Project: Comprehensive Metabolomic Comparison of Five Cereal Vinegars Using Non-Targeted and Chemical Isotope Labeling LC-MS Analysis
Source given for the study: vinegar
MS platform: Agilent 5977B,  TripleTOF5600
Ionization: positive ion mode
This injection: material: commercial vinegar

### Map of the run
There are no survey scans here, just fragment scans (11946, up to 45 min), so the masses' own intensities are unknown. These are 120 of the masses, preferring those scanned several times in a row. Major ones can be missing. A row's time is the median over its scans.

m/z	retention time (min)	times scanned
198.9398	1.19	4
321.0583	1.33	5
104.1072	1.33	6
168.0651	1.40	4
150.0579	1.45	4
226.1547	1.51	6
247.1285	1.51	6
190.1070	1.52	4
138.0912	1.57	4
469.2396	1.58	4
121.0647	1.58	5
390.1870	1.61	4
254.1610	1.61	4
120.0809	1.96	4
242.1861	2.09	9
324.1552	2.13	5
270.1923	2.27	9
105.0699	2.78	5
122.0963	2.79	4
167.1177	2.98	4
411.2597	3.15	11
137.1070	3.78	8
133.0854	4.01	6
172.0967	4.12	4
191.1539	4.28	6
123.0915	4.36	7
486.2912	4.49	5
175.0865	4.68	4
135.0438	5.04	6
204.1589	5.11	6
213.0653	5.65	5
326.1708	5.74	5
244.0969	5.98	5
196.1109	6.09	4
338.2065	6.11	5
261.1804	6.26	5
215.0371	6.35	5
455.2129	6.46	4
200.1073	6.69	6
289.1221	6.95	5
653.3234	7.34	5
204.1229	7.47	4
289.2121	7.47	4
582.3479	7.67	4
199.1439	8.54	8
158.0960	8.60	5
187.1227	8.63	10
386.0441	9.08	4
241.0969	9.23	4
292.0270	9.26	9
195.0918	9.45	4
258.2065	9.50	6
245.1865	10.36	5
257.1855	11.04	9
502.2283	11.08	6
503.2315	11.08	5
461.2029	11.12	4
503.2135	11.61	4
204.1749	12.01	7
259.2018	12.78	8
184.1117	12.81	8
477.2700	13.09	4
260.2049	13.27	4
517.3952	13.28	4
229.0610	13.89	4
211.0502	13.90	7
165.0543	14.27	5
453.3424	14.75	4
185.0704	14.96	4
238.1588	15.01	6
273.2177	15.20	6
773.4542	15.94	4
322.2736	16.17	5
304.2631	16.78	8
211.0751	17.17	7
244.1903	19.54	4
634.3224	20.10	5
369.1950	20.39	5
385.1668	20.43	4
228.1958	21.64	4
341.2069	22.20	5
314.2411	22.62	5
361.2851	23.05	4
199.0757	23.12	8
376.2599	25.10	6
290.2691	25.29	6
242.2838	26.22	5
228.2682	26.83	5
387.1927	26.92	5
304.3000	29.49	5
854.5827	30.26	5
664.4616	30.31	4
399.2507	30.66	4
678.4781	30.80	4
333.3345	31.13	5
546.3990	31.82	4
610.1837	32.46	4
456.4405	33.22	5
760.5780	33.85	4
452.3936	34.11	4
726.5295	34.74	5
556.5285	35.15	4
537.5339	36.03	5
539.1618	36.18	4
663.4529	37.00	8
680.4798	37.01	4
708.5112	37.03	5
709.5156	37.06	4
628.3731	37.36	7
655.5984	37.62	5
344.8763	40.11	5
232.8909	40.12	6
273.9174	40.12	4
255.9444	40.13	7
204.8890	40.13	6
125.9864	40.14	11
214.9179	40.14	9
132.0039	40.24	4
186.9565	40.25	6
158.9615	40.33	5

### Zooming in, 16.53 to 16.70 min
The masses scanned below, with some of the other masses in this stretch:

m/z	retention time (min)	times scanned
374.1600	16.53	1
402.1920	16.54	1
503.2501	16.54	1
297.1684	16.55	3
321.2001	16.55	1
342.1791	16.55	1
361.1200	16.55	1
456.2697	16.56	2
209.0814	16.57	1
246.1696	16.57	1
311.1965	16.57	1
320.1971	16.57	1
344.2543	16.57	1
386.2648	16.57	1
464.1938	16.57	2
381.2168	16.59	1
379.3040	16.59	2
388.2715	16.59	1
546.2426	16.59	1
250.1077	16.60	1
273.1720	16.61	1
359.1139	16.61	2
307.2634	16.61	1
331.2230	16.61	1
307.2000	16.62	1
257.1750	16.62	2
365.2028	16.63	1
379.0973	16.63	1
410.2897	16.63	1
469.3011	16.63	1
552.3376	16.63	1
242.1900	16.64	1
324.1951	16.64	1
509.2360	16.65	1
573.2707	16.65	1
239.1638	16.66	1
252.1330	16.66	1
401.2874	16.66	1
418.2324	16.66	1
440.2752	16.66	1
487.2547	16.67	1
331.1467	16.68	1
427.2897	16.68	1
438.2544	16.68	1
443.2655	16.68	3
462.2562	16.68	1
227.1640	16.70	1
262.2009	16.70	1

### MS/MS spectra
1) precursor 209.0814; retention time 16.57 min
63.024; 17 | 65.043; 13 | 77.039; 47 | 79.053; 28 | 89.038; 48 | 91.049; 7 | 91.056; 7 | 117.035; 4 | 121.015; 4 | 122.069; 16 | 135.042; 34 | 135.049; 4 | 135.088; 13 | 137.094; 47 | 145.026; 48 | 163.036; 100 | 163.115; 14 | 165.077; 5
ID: Neutral losses: C5H8O4 to 77.039, C6H10O4 to 63.024. Ion formula probably C11H13O4+. This spectrum alone may not be enough to confirm it. Some main peaks are unassigned, so the spectrum may be mixed.

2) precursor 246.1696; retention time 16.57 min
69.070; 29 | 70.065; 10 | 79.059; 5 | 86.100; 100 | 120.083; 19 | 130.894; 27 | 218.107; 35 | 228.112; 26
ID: Ion formula probably C12H24NO4+. Some main peaks are unassigned, so the spectrum may be mixed.

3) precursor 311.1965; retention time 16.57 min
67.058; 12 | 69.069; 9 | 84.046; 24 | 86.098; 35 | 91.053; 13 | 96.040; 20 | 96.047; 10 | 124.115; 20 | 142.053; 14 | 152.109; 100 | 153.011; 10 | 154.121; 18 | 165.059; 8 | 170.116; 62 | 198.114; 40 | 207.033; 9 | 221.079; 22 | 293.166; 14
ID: By mass alone: 86.098 C5H12N+, 69.069 C5H9+. Formula: undetermined. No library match.

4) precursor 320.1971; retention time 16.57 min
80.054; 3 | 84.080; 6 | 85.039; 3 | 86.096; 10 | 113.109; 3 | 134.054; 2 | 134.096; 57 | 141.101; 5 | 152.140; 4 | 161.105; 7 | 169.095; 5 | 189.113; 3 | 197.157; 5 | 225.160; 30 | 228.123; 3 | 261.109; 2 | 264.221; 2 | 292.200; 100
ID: By mass alone: 134.096 C9H12N+, 86.096 C5H12N+, 84.080 C5H10N+. Formula: undetermined. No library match.

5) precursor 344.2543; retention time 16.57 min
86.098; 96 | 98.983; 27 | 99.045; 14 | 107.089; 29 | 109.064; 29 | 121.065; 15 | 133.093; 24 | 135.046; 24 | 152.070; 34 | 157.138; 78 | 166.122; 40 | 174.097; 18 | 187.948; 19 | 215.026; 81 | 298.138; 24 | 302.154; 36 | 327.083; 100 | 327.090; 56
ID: By mass alone: 99.045 C5H7O2+, 86.098 C5H12N+. Formula: undetermined. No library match.

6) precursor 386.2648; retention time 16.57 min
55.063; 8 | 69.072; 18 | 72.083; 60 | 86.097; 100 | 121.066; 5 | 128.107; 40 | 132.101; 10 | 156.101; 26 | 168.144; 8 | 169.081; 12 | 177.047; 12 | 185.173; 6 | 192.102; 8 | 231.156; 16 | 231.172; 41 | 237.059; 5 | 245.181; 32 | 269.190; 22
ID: C19H36N3O5+; most likely C19H35N3O5 as [M+H]+. No structure assigned.

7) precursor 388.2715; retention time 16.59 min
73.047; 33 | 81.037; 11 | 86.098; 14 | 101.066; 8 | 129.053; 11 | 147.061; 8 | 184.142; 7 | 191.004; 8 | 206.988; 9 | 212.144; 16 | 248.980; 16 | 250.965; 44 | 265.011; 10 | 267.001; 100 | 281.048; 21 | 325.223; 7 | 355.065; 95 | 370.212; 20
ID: Likely siloxane background ion.

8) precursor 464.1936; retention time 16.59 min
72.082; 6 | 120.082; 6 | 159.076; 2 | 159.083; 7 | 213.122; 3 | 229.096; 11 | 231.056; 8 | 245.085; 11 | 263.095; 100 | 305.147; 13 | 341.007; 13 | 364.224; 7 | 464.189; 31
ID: By mass alone: 120.082 C8H10N+, 72.082 C4H10N+. Formula: undetermined. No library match.

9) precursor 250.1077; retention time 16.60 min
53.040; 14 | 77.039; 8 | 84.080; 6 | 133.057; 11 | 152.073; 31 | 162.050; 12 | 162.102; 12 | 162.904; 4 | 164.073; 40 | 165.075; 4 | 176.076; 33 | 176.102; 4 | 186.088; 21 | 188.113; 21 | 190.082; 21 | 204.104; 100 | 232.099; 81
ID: Neutral losses: H2O to 232.099, CH2O2 to 204.104. Ion formula probably C13H16NO4+.

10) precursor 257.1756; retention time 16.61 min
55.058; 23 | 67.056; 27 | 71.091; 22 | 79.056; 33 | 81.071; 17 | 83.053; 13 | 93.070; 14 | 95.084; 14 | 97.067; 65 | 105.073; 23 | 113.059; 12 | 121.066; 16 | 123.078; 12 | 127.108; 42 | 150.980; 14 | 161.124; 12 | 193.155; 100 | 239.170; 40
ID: Ion formula probably C14H25O4+. This scan alone may not settle the call. Some main peaks are unassigned, so the spectrum may be mixed.

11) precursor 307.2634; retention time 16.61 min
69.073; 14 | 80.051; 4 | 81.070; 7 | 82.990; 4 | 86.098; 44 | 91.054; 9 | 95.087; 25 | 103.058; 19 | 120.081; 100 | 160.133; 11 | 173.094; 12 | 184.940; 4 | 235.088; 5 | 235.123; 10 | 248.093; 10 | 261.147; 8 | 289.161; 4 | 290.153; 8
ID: By mass alone: 95.087 C7H11+, 91.054 C7H7+, 81.070 C6H9+. Formula: undetermined. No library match.

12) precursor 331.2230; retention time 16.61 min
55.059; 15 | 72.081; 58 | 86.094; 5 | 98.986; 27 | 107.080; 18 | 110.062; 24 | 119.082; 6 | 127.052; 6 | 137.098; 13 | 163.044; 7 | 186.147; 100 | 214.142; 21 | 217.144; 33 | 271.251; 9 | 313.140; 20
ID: By mass alone: 137.098 C9H13O+, 72.081 C4H10N+. Formula: undetermined. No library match.

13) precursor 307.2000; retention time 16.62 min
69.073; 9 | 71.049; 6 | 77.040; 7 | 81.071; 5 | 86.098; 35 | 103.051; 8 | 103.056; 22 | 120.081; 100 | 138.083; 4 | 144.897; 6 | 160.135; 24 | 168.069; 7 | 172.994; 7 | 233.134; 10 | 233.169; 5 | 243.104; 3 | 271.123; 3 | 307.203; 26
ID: By mass alone: 120.081 C8H10N+, 86.098 C5H12N+. Tentative formulas, best first: C17H27N2O3+, score 0.22. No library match.

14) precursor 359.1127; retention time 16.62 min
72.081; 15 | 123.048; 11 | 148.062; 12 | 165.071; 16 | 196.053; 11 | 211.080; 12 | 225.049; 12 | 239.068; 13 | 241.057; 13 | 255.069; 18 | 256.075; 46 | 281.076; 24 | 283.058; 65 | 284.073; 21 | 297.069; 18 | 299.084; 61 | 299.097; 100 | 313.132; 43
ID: By mass alone: 72.081 C4H10N+. Formula: undetermined. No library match.

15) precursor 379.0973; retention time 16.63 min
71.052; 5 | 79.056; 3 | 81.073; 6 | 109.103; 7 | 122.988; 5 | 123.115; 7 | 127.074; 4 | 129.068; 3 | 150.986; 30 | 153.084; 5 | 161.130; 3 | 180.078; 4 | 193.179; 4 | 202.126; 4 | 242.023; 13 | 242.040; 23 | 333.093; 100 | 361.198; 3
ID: Neutral losses: CH2O2 to 333.093. By mass alone: 109.103 C8H13+. Formula: undetermined. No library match.

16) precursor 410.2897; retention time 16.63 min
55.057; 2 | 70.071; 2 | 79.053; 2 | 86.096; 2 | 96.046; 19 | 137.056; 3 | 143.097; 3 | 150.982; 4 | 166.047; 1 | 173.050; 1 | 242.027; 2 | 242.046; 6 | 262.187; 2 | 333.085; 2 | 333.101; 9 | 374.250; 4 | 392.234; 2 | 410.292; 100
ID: Ion formula probably C23H40NO5+.

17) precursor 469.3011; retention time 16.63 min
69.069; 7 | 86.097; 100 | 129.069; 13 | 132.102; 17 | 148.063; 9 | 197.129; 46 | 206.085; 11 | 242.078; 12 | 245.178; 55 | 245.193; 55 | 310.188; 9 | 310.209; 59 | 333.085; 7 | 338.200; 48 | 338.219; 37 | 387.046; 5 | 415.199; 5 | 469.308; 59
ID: By mass alone: 86.097 C5H12N+, 69.069 C5H9+. Formula: undetermined. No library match.

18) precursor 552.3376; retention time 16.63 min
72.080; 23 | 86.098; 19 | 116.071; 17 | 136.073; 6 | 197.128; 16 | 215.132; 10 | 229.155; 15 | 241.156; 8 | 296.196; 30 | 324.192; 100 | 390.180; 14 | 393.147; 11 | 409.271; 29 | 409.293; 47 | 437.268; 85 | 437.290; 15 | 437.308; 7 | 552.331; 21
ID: By mass alone: 116.071 C5H10NO2+, 72.080 C4H10N+. Formula: undetermined. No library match.

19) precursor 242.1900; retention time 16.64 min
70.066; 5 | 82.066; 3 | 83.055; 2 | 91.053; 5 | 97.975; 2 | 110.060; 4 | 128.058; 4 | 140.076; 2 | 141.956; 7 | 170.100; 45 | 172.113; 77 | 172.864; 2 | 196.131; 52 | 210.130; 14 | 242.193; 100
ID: Ion formula probably C17H24N+.

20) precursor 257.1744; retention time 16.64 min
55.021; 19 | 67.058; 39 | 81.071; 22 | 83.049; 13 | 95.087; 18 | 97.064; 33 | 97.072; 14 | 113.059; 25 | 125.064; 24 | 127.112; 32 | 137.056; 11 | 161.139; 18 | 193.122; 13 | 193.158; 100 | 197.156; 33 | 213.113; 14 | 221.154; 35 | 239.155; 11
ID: Neutral losses: 2 H2O to 221.154. Ion formula probably C14H25O4+. This scan alone may not settle the call.

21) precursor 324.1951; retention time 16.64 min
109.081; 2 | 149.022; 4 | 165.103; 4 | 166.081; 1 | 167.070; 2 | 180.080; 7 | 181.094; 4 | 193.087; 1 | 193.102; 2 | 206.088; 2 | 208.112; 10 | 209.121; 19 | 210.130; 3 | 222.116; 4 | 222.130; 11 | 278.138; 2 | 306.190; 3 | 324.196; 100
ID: Ion formula probably C21H26NO2+.

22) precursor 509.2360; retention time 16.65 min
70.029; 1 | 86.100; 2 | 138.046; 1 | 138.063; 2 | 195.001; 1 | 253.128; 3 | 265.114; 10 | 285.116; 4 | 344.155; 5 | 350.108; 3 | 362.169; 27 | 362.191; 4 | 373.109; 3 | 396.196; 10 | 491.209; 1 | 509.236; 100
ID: Ion formula C25H34N4NaO6+; adduct and structure open. This ion alone may not settle the call.

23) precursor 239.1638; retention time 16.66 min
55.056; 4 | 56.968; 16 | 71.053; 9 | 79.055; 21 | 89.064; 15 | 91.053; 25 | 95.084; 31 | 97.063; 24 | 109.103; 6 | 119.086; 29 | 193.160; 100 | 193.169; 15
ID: Ion formula C14H23O3+; adduct and structure open.

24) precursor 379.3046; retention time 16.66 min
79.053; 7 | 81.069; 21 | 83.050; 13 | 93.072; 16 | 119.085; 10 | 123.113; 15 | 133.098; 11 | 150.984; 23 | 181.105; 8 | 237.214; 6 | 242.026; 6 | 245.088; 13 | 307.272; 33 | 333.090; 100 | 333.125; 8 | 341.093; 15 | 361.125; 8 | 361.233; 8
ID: Ion formula probably C20H43O6+. This spectrum alone may not be enough to confirm it. Some main peaks are unassigned, so the spectrum may be mixed.

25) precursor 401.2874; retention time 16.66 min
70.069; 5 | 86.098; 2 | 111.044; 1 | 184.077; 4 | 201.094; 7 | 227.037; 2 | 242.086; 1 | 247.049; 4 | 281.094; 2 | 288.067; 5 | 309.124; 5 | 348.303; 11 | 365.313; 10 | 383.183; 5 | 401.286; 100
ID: Neutral losses: HCl to 365.313. By mass alone: 86.098 C5H12N+. Formula: undetermined. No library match.

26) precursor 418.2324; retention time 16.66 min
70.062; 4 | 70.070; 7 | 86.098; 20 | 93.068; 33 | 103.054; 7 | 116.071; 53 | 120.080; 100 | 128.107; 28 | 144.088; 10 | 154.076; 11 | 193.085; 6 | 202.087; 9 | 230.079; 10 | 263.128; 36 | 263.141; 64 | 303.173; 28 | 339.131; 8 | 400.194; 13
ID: C22H32N3O5+; most likely C22H31N3O5 as [M+H]+. No structure assigned.
Possible structures for C22H31N3O5 [M+H]+ (probability):
0.11 CCC(C)C(NC(C)=O)C(=O)NC(Cc1ccccc1)C(=O)N1CCCC1C(=O)O (in silico)
0.10 CC(=O)NC(CC(C)C)C(=O)NC(Cc1ccccc1)C(=O)N1CCCC1C(=O)O (in silico)
0.79 other

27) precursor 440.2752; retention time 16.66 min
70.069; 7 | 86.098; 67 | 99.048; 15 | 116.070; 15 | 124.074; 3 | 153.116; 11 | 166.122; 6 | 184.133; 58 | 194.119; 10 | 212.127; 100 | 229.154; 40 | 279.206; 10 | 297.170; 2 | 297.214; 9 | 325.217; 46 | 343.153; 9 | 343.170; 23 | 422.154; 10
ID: Ion formula probably C22H38N3O6+. Class: Carboxylic acids and derivatives.

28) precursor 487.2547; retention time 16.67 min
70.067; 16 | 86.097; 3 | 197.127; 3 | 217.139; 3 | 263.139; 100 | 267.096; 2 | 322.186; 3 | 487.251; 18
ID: Ion formula C25H35N4O6+; adduct and structure open.

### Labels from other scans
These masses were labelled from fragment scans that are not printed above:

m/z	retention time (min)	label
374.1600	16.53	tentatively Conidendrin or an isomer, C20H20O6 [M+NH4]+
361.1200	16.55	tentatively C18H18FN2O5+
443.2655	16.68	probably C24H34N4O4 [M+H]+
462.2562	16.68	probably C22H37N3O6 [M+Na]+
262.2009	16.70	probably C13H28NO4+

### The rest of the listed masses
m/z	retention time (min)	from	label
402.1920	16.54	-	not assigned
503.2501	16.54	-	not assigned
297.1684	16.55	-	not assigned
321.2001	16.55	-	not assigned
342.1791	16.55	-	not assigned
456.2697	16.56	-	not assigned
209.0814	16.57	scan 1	tentatively C11H13O4+ (the spectrum may be mixed)
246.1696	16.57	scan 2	tentatively C12H24NO4+ (the spectrum may be mixed)
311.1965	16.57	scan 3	not assigned
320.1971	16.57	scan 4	not assigned
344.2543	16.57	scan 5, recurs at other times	not assigned (perhaps background, or a peak's tail)
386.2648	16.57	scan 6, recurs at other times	probably C19H35N3O5 [M+H]+ (perhaps background, or a peak's tail)
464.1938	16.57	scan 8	not assigned
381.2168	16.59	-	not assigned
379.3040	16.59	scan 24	tentatively C20H43O6+ (the spectrum may be mixed)
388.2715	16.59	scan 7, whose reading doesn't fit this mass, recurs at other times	not assigned (perhaps background, or a peak's tail)
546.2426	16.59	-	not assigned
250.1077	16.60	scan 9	tentatively C13H16NO4+
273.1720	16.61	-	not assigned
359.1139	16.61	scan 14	not assigned
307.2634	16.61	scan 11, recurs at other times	not assigned (perhaps background, or a peak's tail)
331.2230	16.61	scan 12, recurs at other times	not assigned (perhaps background, or a peak's tail)
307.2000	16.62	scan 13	not assigned
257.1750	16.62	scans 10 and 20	tentatively C14H25O4+ (the spectrum may be mixed)
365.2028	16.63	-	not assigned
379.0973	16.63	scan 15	not assigned
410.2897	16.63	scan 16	tentatively C23H40NO5+
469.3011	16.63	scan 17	not assigned
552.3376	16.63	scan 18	not assigned
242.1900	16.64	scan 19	tentatively C17H24N+
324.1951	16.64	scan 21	tentatively C21H26NO2+
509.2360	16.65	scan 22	probably C25H34N4NaO6+
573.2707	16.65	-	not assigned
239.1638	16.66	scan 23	C14H23O3+
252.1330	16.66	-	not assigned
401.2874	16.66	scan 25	not assigned
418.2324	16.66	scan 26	probably C22H31N3O5 [M+H]+
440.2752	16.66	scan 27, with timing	probably [M+H]+ of the molecule that gives 462.2562 (C22H37N3O6)
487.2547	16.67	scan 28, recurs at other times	C25H35N4O6+ (perhaps background, or a peak's tail)
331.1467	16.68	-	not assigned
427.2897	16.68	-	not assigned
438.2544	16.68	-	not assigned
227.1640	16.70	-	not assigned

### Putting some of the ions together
- At 16.68 min, 2 masses probably come from one molecule, C22H37N3O6: 462.2562 [M+Na]+ and 440.2752 [M+H]+.